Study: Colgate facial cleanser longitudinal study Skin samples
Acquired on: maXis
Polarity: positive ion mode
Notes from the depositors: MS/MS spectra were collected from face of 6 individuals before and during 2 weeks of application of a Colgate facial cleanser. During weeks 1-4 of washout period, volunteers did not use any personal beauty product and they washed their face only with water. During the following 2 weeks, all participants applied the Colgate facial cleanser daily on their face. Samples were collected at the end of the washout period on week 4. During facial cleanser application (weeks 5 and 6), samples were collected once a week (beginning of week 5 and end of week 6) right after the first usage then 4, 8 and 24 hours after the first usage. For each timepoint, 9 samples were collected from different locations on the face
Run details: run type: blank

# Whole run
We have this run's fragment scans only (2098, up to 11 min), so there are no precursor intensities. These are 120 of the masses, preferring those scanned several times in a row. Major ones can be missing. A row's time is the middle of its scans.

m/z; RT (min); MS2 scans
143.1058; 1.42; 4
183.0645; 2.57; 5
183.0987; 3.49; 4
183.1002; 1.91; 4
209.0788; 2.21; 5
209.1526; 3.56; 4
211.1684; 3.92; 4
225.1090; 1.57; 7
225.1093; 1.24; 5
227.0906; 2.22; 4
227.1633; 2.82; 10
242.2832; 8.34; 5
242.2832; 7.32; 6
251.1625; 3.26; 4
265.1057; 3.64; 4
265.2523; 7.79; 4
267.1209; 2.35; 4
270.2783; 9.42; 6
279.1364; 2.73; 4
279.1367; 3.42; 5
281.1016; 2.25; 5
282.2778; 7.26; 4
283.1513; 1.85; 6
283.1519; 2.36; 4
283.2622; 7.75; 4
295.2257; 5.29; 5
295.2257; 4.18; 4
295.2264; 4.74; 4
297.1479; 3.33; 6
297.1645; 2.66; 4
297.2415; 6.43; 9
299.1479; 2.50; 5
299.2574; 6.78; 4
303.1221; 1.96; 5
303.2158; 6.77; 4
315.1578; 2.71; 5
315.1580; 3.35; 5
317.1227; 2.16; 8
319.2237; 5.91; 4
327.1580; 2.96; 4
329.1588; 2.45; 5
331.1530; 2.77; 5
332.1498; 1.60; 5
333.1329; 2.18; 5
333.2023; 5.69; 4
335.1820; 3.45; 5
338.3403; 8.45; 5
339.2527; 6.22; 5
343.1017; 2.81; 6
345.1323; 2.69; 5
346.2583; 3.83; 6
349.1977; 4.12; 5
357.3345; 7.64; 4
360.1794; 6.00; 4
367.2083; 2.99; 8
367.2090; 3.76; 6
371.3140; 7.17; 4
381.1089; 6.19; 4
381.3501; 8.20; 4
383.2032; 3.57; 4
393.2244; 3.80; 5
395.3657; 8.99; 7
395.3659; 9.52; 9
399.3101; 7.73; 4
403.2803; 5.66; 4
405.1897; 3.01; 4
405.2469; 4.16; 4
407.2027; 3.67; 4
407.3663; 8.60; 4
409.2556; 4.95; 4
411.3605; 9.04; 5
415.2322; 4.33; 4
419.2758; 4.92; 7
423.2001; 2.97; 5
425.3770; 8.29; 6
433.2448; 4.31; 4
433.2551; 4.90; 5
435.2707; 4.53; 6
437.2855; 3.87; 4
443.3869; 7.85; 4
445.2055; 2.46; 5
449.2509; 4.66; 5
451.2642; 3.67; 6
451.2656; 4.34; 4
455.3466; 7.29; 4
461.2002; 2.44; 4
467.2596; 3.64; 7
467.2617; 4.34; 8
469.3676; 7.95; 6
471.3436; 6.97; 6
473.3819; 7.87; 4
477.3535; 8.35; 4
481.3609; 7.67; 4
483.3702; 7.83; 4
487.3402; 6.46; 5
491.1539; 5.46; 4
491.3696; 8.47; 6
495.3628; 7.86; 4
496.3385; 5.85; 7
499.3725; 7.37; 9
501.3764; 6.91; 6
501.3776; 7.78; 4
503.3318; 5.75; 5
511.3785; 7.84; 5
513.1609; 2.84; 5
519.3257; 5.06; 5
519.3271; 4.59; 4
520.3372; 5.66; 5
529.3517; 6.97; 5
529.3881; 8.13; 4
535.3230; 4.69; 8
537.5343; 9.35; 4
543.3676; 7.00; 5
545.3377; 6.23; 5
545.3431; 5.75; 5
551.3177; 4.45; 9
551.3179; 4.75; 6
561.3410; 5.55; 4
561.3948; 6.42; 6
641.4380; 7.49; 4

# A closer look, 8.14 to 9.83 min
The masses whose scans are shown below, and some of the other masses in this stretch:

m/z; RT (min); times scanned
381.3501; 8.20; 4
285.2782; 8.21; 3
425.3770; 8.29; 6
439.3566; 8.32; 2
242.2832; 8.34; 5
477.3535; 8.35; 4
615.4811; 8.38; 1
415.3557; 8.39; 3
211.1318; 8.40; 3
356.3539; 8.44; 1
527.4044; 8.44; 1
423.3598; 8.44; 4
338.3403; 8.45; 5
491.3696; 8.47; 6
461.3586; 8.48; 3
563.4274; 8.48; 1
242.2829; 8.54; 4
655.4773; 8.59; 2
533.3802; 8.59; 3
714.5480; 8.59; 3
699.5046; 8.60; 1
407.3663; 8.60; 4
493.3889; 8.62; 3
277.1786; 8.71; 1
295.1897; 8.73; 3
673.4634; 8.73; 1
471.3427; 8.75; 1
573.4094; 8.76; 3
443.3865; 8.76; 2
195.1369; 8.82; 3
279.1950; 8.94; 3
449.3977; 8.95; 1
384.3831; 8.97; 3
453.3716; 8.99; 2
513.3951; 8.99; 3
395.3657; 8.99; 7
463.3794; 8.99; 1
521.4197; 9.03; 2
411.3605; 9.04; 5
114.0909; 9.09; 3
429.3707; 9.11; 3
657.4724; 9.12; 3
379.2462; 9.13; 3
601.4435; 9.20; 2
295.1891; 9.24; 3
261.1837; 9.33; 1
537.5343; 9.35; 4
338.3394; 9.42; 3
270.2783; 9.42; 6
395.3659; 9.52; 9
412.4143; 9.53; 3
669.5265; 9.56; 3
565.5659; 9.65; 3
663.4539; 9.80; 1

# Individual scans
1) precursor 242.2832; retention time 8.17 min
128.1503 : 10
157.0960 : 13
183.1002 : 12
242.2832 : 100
Best ion formula, uncertain: C16H36N+.

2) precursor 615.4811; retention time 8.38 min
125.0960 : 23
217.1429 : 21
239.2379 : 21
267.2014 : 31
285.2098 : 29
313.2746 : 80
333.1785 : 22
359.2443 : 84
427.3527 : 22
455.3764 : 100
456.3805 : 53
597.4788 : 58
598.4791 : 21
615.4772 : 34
No annotation.

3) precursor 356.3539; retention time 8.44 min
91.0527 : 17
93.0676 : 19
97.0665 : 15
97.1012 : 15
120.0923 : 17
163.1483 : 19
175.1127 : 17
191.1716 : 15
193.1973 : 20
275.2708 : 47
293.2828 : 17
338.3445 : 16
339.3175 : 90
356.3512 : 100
Precursor loses H2O to 338.3445. By mass alone: 97.1012 C7H13+.

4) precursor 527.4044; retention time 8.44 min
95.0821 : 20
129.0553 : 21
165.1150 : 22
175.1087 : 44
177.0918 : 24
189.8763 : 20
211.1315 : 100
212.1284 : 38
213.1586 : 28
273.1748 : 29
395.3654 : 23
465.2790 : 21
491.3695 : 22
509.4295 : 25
Precursor loses C5H8O4 to 395.3654. Best ion formula, uncertain: C29H55N2O6+.

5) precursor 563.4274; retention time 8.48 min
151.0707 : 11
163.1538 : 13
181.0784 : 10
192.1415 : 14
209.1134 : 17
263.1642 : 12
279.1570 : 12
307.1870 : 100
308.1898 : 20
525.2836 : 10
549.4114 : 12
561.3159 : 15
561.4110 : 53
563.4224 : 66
By mass alone: 163.1538 C6H19N4O+.

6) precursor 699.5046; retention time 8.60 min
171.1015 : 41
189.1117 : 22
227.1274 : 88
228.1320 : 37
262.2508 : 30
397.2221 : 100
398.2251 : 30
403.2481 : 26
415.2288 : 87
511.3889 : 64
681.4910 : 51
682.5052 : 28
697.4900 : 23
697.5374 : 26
Precursor loses H2O to 681.4910. Candidate ion formulas, none certain: C40H67N4O6+ 0.22.

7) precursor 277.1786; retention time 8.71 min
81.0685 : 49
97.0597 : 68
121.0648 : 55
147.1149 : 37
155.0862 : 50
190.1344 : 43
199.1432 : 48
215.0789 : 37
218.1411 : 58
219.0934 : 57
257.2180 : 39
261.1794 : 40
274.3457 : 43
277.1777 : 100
Best ion formula, uncertain: C17H25O3+. Another ion of the same compound would help confirm this. Some main peaks are unassigned, so the spectrum may be mixed.

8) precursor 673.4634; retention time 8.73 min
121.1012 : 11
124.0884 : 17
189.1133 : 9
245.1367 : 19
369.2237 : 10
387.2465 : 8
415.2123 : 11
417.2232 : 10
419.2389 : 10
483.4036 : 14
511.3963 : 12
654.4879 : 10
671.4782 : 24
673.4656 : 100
By mass alone: 121.1012 C9H13+.

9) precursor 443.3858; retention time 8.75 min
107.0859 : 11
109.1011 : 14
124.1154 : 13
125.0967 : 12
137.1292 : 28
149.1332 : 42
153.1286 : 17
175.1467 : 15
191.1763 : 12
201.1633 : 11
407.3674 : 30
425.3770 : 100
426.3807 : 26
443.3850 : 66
Ion formula C30H51O2+; adduct and structure open.

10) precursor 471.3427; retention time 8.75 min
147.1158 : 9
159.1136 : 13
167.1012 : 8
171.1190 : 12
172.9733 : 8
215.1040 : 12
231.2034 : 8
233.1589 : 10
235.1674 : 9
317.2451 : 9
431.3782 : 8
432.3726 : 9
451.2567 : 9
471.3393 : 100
Best ion formula, uncertain: C28H48NaO4+. Another ion of the same compound would help confirm this.

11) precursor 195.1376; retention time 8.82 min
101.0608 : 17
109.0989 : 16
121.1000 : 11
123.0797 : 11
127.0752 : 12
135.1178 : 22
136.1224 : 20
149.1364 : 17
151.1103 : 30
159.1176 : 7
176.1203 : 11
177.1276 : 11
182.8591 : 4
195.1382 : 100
Ion formula C12H19O2+; adduct and structure open.
Possible structures for C12H18O2 [M+H]+ (probability): 4-(3,3-dimethyl-5-oxocyclopenten-1-yl)-3-methylbutanal, CC(CC=O)CC1=CC(C)(C)CC1=O 0.10; 5,9-dimethyldeca-2,4,8-trienoic acid, CC(C)=CCCC(C)=CC=CC(=O)O 0.07; 4-methylundeca-3,8-diene-2,10-dione, CC(=O)C=CCCCC(C)=CC(C)=O 0.04; none of these 0.79

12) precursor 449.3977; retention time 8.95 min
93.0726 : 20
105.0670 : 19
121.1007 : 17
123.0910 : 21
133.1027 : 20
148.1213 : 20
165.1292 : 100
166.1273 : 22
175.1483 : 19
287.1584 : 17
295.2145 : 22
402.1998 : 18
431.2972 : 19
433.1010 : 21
Best ion formula, uncertain: C29H53O3+. Some main peaks are unassigned, so the spectrum may be mixed.

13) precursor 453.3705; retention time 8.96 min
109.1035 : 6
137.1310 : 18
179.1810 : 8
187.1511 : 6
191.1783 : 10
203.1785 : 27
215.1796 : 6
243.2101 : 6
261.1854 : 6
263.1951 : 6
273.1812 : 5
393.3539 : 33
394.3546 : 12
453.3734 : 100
Ion formula C31H49O2+; adduct and structure open.
Possible structures (probability): COC(=O)C12CCC(C)(C)CC1C1=CCC3C4(C)CC=CC(C)(C)C4CCC3(C)C1(C)CC2 as [M+H]+ 0.08; Katonic acid methyl ester, COC(=O)C1(C)CCC2(C)CCC3(C)C(=CCC4C5(C)CCC(O)C(C)(C)C5CCC43C)C2C1 as [M+H-H2O]+ 0.04; none of these 0.88

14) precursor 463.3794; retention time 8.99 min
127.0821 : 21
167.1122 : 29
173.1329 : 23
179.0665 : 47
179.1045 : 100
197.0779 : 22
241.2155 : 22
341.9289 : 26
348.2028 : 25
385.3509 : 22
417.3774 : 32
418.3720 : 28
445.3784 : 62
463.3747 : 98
Best ion formula, uncertain: C29H51O4+. This scan alone may not settle the call. Some main peaks are unassigned, so the spectrum may be mixed.

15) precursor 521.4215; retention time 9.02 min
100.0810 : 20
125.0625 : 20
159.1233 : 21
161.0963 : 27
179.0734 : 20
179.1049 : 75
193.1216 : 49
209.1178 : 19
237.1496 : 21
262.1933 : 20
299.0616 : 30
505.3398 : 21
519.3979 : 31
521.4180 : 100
Unknown.

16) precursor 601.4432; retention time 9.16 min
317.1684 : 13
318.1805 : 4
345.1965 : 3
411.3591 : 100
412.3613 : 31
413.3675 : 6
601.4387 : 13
Best ion formula, uncertain: C37H61O6+. This scan alone may not settle the call.

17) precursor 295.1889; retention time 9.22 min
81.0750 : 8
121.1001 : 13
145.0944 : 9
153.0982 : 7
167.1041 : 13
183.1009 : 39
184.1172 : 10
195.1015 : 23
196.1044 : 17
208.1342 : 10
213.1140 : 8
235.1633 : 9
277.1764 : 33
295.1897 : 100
Best ion formula, uncertain: C17H27O4+.

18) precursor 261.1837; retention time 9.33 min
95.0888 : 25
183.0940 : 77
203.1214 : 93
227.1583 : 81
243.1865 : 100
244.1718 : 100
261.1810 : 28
Best ion formula, uncertain: C17H25O2+. Another ion of the same compound would help confirm this.

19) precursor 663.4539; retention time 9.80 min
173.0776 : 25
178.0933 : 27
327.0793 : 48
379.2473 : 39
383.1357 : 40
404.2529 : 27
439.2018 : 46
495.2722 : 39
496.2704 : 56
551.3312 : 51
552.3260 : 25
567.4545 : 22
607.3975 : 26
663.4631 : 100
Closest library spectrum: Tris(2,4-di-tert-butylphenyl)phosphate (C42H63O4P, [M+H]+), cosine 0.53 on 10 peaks; too weak to name it.

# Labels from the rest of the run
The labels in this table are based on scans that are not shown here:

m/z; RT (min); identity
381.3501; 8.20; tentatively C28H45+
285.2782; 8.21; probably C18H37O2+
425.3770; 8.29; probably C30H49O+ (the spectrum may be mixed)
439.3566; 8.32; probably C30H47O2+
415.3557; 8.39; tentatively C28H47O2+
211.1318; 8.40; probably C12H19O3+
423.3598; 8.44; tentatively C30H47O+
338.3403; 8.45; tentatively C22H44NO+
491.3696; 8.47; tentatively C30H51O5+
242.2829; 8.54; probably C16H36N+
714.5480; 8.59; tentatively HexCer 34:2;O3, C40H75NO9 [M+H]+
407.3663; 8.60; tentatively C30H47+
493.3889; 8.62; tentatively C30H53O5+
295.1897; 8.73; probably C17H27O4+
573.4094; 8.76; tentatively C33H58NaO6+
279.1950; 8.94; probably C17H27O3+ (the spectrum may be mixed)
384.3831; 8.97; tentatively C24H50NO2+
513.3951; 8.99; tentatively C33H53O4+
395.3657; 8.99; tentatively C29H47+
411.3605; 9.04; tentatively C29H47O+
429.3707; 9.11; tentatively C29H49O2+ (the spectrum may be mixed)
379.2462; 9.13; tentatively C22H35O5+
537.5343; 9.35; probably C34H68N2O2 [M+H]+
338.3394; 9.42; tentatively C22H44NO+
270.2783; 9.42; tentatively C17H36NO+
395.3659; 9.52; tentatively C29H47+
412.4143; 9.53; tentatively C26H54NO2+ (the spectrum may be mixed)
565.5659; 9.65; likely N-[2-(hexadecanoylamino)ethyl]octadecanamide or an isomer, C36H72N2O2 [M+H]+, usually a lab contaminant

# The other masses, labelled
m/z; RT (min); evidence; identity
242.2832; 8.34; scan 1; tentatively C16H36N+
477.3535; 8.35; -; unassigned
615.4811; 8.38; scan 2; unassigned
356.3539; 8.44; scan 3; unassigned
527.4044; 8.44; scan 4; tentatively C29H55N2O6+
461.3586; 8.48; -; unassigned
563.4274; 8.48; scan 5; unassigned
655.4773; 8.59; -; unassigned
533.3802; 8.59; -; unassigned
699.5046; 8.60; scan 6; unassigned
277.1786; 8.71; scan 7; tentatively C17H25O3+ (the spectrum may be mixed)
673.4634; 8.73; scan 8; unassigned
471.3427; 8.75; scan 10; tentatively C28H48NaO4+
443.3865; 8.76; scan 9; C30H51O2+
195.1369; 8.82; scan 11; C12H19O2+
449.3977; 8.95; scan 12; tentatively C29H53O3+ (the spectrum may be mixed)
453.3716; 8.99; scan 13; C31H49O2+
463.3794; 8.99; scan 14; tentatively C29H51O4+ (the spectrum may be mixed)
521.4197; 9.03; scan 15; unassigned
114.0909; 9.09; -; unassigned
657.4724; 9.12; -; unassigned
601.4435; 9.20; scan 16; tentatively C37H61O6+
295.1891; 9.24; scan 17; tentatively C17H27O4+
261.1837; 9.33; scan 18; tentatively C17H25O2+
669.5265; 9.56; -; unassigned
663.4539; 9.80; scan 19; unassigned